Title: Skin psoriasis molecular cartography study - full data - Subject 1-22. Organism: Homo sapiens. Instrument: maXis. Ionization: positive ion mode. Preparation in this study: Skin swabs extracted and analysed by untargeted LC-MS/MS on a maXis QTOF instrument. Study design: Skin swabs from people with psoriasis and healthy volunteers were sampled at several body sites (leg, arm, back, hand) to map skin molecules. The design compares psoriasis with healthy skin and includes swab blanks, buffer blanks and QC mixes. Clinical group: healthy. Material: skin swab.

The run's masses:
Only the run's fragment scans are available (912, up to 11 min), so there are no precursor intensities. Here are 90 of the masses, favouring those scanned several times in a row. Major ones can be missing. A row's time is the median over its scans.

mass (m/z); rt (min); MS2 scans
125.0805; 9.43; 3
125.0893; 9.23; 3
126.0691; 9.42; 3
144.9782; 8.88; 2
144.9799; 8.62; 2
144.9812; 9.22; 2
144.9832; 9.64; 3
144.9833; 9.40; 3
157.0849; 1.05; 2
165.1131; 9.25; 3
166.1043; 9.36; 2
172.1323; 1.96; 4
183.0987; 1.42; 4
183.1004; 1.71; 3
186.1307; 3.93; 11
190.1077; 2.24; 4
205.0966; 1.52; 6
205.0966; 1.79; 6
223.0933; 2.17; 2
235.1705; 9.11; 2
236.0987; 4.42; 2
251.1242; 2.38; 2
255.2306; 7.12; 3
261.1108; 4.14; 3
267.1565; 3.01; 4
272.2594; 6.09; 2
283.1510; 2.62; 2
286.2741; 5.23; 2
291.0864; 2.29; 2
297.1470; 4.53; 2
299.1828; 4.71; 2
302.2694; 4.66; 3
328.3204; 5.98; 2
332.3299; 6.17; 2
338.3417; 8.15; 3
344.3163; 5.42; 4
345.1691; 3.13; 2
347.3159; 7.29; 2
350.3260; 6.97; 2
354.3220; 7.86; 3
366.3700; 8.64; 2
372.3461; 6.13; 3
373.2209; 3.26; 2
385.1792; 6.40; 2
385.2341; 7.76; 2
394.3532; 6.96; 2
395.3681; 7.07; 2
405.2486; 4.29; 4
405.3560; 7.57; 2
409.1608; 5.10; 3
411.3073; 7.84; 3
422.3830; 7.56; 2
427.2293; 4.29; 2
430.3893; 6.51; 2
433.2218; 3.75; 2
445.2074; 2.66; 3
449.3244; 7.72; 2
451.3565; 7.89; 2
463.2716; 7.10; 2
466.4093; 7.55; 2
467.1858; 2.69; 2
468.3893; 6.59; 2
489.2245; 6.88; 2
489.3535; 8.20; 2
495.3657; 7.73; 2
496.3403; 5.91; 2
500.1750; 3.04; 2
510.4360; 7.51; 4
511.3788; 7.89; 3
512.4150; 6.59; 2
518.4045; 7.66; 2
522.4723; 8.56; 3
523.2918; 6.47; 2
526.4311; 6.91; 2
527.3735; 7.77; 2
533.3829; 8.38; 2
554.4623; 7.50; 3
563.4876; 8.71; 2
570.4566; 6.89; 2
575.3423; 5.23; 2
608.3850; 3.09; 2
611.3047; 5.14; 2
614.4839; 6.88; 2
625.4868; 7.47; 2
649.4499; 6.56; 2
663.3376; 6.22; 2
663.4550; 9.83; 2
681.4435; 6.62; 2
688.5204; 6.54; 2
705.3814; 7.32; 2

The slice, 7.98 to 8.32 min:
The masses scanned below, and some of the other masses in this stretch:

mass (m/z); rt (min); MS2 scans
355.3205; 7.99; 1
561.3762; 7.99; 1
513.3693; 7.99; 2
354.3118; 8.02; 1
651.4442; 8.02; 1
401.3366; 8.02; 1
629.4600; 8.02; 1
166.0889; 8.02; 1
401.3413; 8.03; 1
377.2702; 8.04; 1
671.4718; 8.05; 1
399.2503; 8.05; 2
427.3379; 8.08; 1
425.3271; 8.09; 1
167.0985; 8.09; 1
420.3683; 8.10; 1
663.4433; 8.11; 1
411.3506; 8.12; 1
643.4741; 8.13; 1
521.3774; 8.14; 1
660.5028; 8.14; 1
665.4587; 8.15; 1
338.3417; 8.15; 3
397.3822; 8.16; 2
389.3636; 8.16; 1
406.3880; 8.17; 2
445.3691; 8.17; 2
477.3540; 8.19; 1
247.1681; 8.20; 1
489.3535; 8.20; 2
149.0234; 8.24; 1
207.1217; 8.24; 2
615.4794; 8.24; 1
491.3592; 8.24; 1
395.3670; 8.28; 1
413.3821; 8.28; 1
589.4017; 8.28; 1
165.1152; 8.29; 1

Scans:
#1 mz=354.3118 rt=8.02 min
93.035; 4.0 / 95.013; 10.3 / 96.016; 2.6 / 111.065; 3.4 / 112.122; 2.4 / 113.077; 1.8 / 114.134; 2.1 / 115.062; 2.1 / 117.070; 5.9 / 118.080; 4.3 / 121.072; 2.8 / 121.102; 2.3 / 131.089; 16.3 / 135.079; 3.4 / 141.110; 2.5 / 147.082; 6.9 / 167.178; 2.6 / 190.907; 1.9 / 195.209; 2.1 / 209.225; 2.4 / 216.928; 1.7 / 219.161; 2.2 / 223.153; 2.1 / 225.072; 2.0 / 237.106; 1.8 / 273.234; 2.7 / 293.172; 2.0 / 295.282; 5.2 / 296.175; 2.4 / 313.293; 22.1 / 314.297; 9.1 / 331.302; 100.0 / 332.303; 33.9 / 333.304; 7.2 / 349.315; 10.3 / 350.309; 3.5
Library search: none. Formula: undetermined. Low-mass fragments fit 117.070 C9H9+, 95.013 C5H3O2+.

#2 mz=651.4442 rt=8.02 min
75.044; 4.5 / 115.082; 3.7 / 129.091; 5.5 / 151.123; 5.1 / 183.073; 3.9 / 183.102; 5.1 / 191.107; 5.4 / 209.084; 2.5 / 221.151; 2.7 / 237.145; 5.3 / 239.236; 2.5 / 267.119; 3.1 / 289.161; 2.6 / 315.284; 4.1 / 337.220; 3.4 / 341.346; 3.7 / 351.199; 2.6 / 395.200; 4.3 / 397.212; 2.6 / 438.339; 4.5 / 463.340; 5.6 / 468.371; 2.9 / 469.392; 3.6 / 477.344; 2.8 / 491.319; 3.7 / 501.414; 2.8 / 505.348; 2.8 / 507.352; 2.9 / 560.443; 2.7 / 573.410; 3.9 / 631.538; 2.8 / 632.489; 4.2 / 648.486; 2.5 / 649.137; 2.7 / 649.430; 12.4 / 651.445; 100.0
Ion formula probably C35H64NaO9+. This ion alone may not settle the call.

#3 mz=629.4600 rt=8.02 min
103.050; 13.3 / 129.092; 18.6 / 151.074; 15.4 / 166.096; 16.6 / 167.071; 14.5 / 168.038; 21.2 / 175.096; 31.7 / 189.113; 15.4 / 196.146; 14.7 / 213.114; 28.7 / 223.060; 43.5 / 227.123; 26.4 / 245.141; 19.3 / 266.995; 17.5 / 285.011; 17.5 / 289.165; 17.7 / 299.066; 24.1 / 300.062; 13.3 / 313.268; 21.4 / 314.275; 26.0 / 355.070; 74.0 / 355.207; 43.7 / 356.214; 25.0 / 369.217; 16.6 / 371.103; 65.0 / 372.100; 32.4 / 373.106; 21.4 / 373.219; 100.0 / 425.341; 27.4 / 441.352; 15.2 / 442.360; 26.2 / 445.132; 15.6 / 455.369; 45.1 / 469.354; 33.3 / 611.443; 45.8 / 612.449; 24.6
Ion formula probably C35H65O9+. This scan alone may not settle the call. Much of the strong signal is not assigned to this ion.

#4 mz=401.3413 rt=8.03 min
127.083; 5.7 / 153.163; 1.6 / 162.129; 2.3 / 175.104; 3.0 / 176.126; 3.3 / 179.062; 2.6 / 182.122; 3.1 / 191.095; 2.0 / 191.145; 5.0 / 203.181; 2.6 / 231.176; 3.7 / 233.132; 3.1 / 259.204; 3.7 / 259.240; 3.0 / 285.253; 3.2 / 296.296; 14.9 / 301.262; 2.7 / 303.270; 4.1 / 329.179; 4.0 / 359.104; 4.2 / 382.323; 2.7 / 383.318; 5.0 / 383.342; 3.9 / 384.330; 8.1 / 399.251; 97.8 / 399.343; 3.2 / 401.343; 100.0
Ion formula probably C27H45O2+.

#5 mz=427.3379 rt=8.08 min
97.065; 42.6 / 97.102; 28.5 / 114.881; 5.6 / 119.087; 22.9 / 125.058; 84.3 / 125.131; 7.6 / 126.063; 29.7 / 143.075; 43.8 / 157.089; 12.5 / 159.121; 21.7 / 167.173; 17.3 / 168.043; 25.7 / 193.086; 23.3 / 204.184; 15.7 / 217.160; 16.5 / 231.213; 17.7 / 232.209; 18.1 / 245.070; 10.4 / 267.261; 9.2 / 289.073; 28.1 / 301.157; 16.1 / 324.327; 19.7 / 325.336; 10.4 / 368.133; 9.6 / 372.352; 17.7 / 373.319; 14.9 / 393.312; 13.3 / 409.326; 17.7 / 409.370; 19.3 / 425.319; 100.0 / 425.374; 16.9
Ion formula probably C25H47O5+. This scan alone may not settle the call.

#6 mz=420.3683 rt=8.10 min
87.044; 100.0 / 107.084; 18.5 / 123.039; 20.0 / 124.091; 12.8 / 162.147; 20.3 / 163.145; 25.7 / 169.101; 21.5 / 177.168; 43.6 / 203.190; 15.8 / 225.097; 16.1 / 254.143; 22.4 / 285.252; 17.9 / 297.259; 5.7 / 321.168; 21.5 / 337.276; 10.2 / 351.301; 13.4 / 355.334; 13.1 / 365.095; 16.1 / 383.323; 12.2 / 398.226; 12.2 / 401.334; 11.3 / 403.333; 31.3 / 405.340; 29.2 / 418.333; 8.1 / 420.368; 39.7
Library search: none. Formula: undetermined. Low-mass fragments fit 169.101 C13H13+, 87.044 C4H7O2+.

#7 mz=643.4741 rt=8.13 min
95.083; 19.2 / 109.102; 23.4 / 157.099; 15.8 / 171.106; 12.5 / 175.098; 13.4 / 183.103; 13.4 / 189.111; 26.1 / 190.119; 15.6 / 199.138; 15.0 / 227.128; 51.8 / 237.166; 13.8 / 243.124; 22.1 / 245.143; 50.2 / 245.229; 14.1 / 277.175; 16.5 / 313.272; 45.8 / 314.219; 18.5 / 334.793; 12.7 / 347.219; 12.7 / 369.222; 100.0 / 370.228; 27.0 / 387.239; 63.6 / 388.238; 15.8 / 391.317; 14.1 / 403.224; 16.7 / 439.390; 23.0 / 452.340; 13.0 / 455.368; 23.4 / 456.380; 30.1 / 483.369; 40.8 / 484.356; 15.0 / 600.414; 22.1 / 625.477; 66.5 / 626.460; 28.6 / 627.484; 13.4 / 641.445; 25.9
The ion is C36H67O9+. This scan alone may not settle the call. Much of the strong signal is not assigned to this ion.

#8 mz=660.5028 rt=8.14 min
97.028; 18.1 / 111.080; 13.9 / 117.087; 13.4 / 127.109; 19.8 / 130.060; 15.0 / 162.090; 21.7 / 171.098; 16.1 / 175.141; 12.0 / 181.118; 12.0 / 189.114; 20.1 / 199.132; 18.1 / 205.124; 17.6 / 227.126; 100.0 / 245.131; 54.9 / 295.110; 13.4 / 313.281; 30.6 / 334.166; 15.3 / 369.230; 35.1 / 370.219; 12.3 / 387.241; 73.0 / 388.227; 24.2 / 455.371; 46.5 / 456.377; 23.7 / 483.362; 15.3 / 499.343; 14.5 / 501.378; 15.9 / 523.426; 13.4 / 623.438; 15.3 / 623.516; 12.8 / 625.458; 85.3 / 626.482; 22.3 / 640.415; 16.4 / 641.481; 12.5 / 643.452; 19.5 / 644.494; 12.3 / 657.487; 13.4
The ion is C36H70NO9+. This scan alone may not settle the call.

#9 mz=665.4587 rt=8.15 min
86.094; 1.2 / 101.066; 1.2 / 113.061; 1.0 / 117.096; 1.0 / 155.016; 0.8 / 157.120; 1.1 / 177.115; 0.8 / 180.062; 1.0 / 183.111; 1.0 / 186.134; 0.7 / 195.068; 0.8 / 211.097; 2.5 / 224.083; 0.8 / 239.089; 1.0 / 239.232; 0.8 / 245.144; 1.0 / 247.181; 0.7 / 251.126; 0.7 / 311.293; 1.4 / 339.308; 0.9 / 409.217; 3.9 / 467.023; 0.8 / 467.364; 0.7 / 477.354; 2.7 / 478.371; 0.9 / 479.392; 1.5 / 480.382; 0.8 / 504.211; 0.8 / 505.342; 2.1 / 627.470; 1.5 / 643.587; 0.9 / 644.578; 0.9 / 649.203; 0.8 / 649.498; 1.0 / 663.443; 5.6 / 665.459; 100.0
The ion is C36H66NaO9+. This ion alone may not settle the call.

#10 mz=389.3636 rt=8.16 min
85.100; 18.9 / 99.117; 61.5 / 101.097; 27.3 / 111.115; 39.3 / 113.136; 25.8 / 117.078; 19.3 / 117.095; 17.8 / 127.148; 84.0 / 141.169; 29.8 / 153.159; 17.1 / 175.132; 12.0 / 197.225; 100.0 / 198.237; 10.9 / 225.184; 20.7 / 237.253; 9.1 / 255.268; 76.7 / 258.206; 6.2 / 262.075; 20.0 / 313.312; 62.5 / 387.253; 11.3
Ion formula probably C23H49O4+. This scan alone may not settle the call.
Chance of each structure for C23H48O4 [M+H]+: 2-[2-(2-tetradecoxypropoxy)propoxy]propan-1-ol, CCCCCCCCCCCCCCOC(C)COC(C)COC(C)CO, p=0.13; 1-[2-(2-tetradecoxypropoxy)propoxy]propan-1-ol, CCCCCCCCCCCCCCOC(C)COC(C)COC(O)CC, p=0.11; CCCCCCCCCCCCCCOCC(C)OCC(C)OCC(C)O, p=0.09; 2,2-bis(hydroxymethyl)henicosane-1,3-diol, CCCCCCCCCCCCCCCCCCC(O)C(CO)(CO)CO, p=0.04; 2-[2-(2-tetradecan-4-yloxypropoxy)propoxy]propan-1-ol, CCCCCCCCCCC(CCC)OC(C)COC(C)COC(C)CO, p=0.04; none of these, p=0.59

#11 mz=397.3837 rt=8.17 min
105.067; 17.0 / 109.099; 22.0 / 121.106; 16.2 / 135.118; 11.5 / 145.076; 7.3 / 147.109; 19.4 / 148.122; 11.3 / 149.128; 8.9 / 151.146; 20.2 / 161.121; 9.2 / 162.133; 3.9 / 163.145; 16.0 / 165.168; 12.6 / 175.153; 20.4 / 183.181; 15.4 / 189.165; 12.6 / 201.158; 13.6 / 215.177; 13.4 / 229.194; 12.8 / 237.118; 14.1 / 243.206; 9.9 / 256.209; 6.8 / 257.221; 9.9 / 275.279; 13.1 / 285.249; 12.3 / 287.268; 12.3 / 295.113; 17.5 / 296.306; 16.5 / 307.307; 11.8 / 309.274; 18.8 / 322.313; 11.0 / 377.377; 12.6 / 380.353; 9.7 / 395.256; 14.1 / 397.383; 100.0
Ion formula probably C29H49+. Much of the strong signal is not assigned to this ion.

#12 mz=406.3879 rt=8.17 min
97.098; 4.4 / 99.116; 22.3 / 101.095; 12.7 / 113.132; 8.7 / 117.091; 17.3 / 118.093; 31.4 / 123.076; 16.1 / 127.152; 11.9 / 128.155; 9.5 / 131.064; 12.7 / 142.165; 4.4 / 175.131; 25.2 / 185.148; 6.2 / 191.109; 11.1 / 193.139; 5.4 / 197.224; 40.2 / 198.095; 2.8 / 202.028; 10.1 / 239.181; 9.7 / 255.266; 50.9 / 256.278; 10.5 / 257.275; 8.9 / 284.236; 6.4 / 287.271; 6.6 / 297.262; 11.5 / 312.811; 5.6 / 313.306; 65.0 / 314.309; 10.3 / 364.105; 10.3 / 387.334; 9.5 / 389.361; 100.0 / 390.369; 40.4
Ion formula probably C23H52NO4+. This ion alone may not settle the call. Much of the strong signal is not assigned to this ion.

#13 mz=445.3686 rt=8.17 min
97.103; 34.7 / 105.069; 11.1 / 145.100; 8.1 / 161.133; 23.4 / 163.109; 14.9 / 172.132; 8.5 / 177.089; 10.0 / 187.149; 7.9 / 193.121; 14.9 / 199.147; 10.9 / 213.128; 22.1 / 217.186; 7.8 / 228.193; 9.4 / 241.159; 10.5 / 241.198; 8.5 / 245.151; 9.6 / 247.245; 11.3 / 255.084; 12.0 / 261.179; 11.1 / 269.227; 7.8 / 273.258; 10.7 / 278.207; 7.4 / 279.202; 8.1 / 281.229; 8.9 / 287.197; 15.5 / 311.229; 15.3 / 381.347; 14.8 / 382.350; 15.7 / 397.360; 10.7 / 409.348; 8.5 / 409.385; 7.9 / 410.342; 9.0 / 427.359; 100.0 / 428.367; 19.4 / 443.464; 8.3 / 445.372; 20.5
Assigned product ions: 427.359 C29H47O2+, 161.133 C12H17+. Ion formula probably C29H49O3+.

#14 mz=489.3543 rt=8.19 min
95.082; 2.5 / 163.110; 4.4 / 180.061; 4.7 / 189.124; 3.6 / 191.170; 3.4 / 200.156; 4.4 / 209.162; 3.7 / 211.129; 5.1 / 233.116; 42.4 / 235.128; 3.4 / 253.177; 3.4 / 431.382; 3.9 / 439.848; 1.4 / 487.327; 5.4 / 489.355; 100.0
Ion formula probably C30H49O5+. This scan alone may not settle the call.

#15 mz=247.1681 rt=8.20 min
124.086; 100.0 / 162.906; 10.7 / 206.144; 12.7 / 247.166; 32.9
Ion formula probably C12H19N6+. This scan alone may not settle the call.

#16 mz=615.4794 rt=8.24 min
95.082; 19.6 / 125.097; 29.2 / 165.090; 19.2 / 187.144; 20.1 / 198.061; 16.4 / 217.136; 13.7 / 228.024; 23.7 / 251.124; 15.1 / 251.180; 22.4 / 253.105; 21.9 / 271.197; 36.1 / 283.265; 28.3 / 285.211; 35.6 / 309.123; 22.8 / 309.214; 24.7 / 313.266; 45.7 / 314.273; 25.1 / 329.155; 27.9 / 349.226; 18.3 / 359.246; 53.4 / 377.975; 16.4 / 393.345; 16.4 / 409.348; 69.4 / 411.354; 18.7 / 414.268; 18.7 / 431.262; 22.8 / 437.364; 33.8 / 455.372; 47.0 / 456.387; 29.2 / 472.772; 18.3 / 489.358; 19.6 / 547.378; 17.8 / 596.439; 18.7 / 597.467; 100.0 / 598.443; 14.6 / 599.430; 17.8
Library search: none. Formula: undetermined. Mass differences fit H2O to 597.467. Low-mass fragments fit 125.097 C8H13O+.

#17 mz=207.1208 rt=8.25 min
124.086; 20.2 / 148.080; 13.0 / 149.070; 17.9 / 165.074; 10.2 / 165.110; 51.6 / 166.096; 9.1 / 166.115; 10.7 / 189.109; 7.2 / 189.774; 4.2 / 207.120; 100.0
Ion formula probably C8H16N4NaO+. This ion alone may not settle the call.

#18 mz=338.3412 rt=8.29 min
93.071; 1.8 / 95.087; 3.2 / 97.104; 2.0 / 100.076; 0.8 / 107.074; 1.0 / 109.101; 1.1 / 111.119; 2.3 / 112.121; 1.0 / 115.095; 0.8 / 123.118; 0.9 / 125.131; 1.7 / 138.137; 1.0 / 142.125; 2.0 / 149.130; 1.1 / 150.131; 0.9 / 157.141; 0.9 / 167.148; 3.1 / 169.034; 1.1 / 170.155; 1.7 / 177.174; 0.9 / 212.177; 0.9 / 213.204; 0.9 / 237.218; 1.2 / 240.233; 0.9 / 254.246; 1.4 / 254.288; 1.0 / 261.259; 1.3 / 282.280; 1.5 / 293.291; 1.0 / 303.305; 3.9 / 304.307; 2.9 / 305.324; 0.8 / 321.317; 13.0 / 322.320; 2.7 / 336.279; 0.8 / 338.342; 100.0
Fragment formulas: 321.317 C22H41O+, 303.305 C22H39+, 93.071 C7H9+. Probably FA 22:1 amide, C22H43NO, as [M+H]+.

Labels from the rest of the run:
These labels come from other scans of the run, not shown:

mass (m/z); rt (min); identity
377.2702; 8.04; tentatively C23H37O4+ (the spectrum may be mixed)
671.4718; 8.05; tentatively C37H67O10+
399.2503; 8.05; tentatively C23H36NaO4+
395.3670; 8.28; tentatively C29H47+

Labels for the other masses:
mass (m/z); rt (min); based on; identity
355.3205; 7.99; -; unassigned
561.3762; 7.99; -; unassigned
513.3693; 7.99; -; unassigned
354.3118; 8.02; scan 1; unassigned
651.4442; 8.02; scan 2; tentatively C35H64NaO9+
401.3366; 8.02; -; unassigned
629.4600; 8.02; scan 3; tentatively C35H65O9+ (the spectrum may be mixed)
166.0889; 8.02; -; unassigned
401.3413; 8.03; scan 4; tentatively C27H45O2+
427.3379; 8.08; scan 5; tentatively C25H47O5+
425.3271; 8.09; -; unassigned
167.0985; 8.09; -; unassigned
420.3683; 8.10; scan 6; unassigned
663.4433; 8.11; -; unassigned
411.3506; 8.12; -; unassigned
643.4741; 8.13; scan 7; probably C36H67O9+ (the spectrum may be mixed)
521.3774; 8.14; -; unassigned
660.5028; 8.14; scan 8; probably C36H70NO9+
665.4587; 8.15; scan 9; probably C36H66NaO9+
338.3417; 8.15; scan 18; likely FA 22:1 amide, C22H43NO [M+H]+, usually a lab contaminant
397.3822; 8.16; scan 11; tentatively C29H49+ (the spectrum may be mixed)
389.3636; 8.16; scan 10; tentatively C23H49O4+
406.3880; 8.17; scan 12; tentatively C23H52NO4+ (the spectrum may be mixed)
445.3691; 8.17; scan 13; tentatively C29H49O3+
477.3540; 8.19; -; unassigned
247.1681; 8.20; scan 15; tentatively C12H19N6+
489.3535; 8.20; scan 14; tentatively C30H49O5+
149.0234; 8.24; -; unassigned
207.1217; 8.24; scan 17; tentatively C8H16N4NaO+
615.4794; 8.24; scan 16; unassigned
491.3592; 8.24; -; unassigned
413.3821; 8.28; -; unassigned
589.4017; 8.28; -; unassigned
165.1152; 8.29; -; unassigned